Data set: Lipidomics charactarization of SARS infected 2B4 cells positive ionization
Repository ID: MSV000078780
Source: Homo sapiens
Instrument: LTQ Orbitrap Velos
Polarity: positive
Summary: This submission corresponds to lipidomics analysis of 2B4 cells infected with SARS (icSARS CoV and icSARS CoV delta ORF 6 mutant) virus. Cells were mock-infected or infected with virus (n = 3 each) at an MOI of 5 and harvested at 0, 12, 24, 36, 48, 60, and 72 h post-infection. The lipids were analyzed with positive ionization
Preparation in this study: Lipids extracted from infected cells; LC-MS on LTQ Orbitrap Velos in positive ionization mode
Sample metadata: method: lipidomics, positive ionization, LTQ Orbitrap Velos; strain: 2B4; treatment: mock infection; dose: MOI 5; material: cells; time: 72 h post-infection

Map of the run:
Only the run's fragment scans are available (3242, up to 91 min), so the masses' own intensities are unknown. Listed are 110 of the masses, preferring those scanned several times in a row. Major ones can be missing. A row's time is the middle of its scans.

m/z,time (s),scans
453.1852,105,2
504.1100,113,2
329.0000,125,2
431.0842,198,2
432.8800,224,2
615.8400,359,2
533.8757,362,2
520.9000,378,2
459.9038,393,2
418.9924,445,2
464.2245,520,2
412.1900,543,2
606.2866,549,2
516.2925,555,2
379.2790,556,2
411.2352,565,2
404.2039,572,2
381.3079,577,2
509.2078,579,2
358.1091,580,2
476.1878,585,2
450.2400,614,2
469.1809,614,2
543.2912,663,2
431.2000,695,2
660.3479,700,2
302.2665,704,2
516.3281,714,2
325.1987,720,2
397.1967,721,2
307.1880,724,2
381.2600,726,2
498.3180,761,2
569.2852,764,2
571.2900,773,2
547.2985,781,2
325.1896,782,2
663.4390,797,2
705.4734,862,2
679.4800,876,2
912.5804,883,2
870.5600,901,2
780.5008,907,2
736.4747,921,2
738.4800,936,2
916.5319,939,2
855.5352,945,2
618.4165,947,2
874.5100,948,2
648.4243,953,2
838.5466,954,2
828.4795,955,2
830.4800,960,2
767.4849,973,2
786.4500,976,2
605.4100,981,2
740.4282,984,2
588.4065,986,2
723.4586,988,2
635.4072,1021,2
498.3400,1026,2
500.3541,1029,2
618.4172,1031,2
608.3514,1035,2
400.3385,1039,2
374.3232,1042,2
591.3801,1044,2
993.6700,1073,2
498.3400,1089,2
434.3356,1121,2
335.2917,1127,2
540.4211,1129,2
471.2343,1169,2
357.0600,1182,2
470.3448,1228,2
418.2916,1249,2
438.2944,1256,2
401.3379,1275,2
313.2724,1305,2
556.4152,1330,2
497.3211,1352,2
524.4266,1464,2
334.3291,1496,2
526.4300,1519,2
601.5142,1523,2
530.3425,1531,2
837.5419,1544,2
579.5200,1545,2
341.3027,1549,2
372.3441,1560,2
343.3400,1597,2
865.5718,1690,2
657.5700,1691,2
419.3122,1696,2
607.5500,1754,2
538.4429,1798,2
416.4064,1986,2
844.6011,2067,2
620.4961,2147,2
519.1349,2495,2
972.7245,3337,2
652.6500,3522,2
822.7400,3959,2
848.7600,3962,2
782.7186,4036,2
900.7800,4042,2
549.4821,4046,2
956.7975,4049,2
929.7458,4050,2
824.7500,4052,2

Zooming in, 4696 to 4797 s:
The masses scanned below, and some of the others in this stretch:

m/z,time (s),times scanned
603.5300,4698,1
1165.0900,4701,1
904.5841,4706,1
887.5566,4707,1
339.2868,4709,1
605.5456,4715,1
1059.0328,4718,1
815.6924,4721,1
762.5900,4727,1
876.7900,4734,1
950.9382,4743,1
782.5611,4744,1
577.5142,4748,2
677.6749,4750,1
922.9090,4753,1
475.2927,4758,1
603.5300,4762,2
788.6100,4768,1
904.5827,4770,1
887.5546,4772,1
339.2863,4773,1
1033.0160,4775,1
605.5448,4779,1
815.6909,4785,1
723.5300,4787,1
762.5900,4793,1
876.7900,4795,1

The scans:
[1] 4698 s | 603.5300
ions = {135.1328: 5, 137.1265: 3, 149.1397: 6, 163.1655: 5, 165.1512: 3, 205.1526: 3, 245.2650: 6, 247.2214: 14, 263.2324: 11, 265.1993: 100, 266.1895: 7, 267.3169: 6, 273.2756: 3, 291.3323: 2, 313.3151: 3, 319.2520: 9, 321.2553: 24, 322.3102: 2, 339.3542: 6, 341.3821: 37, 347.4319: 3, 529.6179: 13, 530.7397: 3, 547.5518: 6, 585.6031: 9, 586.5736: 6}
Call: Ion formula C39H71O4+; adduct and structure open. This scan alone may not settle the call.

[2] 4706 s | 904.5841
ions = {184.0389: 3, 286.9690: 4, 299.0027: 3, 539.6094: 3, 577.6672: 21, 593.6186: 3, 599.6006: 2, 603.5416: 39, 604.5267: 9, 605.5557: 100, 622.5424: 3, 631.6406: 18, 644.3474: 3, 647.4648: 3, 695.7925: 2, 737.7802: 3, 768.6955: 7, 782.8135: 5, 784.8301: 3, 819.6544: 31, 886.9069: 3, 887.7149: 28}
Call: A weak lead: PI 38:4, C47H83O13P, [M+NH4]+. This scan alone may not settle the call. Estimated probability 0.69.
Fragment ions:
  m/z 603.5416 C36H76O4P+
  m/z 604.5267 C38H70NO4+
  m/z 605.5557 C36H78O4P+

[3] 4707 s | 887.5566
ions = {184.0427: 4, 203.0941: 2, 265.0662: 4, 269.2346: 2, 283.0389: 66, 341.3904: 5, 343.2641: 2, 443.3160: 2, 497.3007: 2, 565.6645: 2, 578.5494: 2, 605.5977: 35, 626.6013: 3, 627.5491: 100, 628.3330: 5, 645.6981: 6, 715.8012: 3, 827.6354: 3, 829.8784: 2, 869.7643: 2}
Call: Best ion formula, uncertain: C52H80NaO10+. Estimated probability 0.60.
Fragment ions:
  m/z 283.0389 C10H12NaO8+

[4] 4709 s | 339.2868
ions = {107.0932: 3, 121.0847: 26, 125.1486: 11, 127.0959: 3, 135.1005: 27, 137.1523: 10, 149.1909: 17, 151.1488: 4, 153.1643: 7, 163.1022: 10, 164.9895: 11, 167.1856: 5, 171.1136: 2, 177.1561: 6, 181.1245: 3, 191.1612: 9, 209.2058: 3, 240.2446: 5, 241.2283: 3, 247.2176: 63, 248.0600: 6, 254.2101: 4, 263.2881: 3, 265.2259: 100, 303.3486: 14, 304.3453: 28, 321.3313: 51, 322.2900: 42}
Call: Ion formula C21H39O3+; adduct and structure open. This scan alone may not settle the call. Much of the strong signal is not assigned to this ion.

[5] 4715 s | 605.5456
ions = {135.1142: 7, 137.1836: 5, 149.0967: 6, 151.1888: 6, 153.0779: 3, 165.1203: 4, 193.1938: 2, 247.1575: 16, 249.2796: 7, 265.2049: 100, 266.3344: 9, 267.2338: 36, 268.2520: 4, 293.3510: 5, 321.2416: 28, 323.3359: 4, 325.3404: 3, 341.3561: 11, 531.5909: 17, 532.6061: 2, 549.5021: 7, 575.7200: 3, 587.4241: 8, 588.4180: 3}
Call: Best ion formula, uncertain: C39H73O4+.

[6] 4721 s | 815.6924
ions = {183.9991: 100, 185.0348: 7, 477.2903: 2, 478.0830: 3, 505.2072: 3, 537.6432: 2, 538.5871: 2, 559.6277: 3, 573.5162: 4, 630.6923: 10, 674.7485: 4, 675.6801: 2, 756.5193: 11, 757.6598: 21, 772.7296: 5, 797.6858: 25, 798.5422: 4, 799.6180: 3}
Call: Best ion formula, uncertain: C47H96N2O6P+. Estimated probability 0.68.
Fragment ions:
  m/z 183.9991 C3H7NO6P+
  m/z 185.0348 C8H10O3P+
  m/z 797.6858 C47H94N2O5P+ loss of H2O

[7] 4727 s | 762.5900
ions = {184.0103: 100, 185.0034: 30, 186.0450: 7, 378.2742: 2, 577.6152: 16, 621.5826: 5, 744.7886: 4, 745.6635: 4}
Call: Best ion formula, uncertain: C42H85NO8P+. This scan alone may not settle the call.

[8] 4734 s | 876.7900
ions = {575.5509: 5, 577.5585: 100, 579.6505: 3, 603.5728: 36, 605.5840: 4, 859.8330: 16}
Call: Best ion formula, uncertain: C55H106NO6+. This scan alone may not settle the call.

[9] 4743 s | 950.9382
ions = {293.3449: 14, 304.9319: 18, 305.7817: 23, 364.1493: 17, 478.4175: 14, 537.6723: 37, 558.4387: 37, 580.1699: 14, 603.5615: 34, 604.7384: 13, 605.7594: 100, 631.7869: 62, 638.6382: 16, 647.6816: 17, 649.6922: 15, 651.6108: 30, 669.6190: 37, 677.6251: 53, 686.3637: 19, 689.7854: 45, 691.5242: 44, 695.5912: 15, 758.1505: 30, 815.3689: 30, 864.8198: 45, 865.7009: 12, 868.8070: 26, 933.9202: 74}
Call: Best ion formula, uncertain: C61H124NO5+. This scan alone may not settle the call.

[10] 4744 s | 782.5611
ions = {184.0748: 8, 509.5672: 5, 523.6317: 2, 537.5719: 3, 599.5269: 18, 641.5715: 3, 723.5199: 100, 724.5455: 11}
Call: Best ion formula, uncertain: C42H82NNaO8P+. This scan alone may not settle the call.

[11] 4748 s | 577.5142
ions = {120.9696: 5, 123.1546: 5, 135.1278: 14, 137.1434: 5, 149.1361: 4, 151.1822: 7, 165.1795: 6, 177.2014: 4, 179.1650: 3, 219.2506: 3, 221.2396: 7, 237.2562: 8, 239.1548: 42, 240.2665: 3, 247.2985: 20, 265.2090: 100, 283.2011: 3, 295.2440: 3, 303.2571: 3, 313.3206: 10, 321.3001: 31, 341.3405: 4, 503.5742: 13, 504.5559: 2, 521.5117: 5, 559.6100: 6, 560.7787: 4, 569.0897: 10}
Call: Best ion formula, uncertain: C37H69O4+.

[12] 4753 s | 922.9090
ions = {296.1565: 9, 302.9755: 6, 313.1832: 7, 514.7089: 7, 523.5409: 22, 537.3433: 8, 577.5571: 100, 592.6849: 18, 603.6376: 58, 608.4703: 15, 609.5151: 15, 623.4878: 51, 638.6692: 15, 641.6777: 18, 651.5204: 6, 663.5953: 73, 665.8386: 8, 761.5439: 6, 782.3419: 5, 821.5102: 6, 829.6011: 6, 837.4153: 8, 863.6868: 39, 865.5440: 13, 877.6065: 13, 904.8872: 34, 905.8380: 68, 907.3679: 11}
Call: Best ion formula, uncertain: C59H120NO5+. Much of the strong signal is not assigned to this ion.

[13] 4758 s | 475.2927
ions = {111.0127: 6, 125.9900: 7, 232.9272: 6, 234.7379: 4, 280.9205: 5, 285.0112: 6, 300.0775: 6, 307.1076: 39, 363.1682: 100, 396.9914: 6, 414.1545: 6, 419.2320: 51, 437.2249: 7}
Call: Best ion formula, uncertain: C28H44O4P+. This spectrum alone may not be enough to confirm it. Estimated probability 0.69.
Structure candidates for C28H43O4P [M+H]+, most likely first:
  bis(2,4-ditert-butylphenyl) hydrogen phosphate, CC(C)(C)c1ccc(OP(=O)(O)Oc2ccc(C(C)(C)C)cc2C(C)(C)C)c(C(C)(C)C)c1 (0.22)
  bis(3,5-ditert-butyl-4-hydroxyphenyl)phosphinic acid, CC(C)(C)c1cc(P(=O)(O)c2cc(C(C)(C)C)c(O)c(C(C)(C)C)c2)cc(C(C)(C)C)c1O (0.04)
  CC(C)(C)c1cc(-c2cc(C(C)(C)C)cc(C(C)(C)C)c2OP(O)O)c(O)c(C(C)(C)C)c1 (0.03)
  bis(3,5-ditert-butylphenyl) hydrogen phosphate, CC(C)(C)c1cc(OP(=O)(O)Oc2cc(C(C)(C)C)cc(C(C)(C)C)c2)cc(C(C)(C)C)c1 (0.03)
  something else (0.68)
Fragment ions:
  m/z 307.1076 C16H20O4P+
  m/z 363.1682 C20H28O4P+
  m/z 419.2320 C24H36O4P+ loss of C4H8

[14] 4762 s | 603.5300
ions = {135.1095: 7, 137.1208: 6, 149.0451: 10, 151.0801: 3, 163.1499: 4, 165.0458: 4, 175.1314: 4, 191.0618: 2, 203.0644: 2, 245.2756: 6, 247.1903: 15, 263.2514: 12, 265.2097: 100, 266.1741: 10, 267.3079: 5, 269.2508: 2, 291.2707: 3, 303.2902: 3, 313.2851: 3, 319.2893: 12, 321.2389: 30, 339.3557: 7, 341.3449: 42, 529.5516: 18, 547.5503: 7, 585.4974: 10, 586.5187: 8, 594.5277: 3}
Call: Best ion formula, uncertain: C39H71O4+.

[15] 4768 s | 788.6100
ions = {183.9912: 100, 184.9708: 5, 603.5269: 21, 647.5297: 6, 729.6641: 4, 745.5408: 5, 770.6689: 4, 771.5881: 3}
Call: A weak lead: PA 41:2, C44H83O8P, [M+NH4]+. Estimated probability 0.53.
Fragment ions:
  m/z 183.9912 C7H5O4P+•
  m/z 603.5269 C39H71O4+
  m/z 647.5297 C37H76O6P+

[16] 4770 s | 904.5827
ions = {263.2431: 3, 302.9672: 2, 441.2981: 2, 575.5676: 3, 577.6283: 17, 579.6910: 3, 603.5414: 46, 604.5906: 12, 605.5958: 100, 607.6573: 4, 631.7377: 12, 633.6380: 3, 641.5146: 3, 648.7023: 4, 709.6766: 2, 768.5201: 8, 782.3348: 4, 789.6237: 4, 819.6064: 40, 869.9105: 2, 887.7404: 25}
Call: A weak lead: PI 38:4, C47H83O13P, [M+NH4]+. Estimated probability 0.58.
Fragment ions:
  m/z 603.5414 C36H76O4P+
  m/z 605.5958 C44H77+

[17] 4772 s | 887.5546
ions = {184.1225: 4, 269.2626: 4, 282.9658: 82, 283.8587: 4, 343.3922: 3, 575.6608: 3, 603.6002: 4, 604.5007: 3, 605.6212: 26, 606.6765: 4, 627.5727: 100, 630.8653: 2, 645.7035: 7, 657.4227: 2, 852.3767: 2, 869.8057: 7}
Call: Ion formula C45H85NaO13P+; adduct and structure open. This scan alone may not settle the call.

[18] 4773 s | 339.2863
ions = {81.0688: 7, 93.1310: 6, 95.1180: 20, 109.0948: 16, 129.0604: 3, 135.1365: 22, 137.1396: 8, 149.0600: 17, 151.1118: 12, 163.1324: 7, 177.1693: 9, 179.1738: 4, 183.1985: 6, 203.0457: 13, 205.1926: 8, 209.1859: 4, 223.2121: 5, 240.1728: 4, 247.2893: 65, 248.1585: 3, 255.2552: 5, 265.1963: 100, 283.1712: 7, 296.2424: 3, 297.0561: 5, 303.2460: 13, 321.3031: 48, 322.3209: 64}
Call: Ion formula C21H39O3+; adduct and structure open. This scan alone may not settle the call. Much of the strong signal is not assigned to this ion.

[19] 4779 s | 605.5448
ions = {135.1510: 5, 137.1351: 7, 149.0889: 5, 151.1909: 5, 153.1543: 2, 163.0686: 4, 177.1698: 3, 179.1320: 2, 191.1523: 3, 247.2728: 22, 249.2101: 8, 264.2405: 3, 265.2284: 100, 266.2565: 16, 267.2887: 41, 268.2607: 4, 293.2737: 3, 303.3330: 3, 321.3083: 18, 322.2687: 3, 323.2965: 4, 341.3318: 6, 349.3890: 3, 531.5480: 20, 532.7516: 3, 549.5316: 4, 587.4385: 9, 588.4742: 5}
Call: Best ion formula, uncertain: C39H73O4+. This scan alone may not settle the call.

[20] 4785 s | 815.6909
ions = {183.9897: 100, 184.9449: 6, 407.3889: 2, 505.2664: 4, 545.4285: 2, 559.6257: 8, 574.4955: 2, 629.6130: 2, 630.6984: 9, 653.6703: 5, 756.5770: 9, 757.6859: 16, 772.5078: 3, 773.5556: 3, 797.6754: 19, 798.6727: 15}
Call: Best ion formula, uncertain: C47H96N2O6P+. This scan alone may not settle the call. Estimated probability 0.78.
Fragment ions:
  m/z 183.9897 C7H5O4P+•
  m/z 757.6859 C45H94N2O4P+ loss of C2H2O2
  m/z 798.6727 C47H93NO6P+ loss of NH3

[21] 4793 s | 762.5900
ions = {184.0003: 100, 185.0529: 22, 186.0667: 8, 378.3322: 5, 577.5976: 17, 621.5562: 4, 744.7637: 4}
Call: A weak lead: PC 34:0, C42H84NO8P, [M+H]+. This scan alone may not settle the call. Estimated probability 0.62.
Fragment ions:
  m/z 184.0003 C3H7NO6P+
  m/z 378.3322 C24H44NO2+

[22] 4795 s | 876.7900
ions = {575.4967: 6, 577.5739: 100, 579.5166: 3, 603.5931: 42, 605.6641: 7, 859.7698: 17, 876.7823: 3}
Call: Best ion formula, uncertain: C55H106NO6+. This scan alone may not settle the call. Estimated probability 0.80.
Fragment ions:
  m/z 575.4967 C37H67O4+
  m/z 859.7698 C55H103O6+ loss of NH3

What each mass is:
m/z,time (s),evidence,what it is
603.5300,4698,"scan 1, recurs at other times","probably C39H71O4+ (perhaps background, or a peak's tail)"
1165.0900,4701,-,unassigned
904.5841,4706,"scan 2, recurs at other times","tentatively PI 38:4, C47H83O13P [M+NH4]+ (perhaps background, or a peak's tail)"
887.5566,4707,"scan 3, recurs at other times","tentatively C52H80NaO10+ (perhaps background, or a peak's tail)"
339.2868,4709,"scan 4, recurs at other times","probably C21H39O3+ (the spectrum may be mixed) (perhaps background, or a peak's tail)"
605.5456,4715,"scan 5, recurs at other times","tentatively C39H73O4+ (perhaps background, or a peak's tail)"
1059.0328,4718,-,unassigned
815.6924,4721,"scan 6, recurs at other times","tentatively C47H96N2O6P+ (perhaps background, or a peak's tail)"
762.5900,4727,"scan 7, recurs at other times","tentatively C42H85NO8P+ (perhaps background, or a peak's tail)"
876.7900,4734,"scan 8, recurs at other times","tentatively C55H106NO6+ (perhaps background, or a peak's tail)"
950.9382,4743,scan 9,tentatively C61H124NO5+
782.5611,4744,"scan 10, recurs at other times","tentatively C42H82NNaO8P+ (perhaps background, or a peak's tail)"
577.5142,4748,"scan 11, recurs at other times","tentatively C37H69O4+ (perhaps background, or a peak's tail)"
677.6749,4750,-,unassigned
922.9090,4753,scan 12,tentatively C59H120NO5+ (the spectrum may be mixed)
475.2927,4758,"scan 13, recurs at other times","tentatively C28H44O4P+ (perhaps background, or a peak's tail)"
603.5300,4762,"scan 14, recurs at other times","tentatively C39H71O4+ (perhaps background, or a peak's tail)"
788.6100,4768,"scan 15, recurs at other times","tentatively PA 41:2, C44H83O8P [M+NH4]+ (perhaps background, or a peak's tail)"
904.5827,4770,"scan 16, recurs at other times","tentatively PI 38:4, C47H83O13P [M+NH4]+ (perhaps background, or a peak's tail)"
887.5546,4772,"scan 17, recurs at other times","probably C45H85NaO13P+ (perhaps background, or a peak's tail)"
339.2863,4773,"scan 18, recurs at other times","probably C21H39O3+ (the spectrum may be mixed) (perhaps background, or a peak's tail)"
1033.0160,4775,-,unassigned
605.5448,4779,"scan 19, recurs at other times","tentatively C39H73O4+ (perhaps background, or a peak's tail)"
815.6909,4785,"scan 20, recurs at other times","tentatively C47H96N2O6P+ (perhaps background, or a peak's tail)"
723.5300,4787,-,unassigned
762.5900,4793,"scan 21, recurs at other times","tentatively PC 34:0, C42H84NO8P [M+H]+ (perhaps background, or a peak's tail)"
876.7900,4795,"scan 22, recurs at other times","tentatively C55H106NO6+ (perhaps background, or a peak's tail)"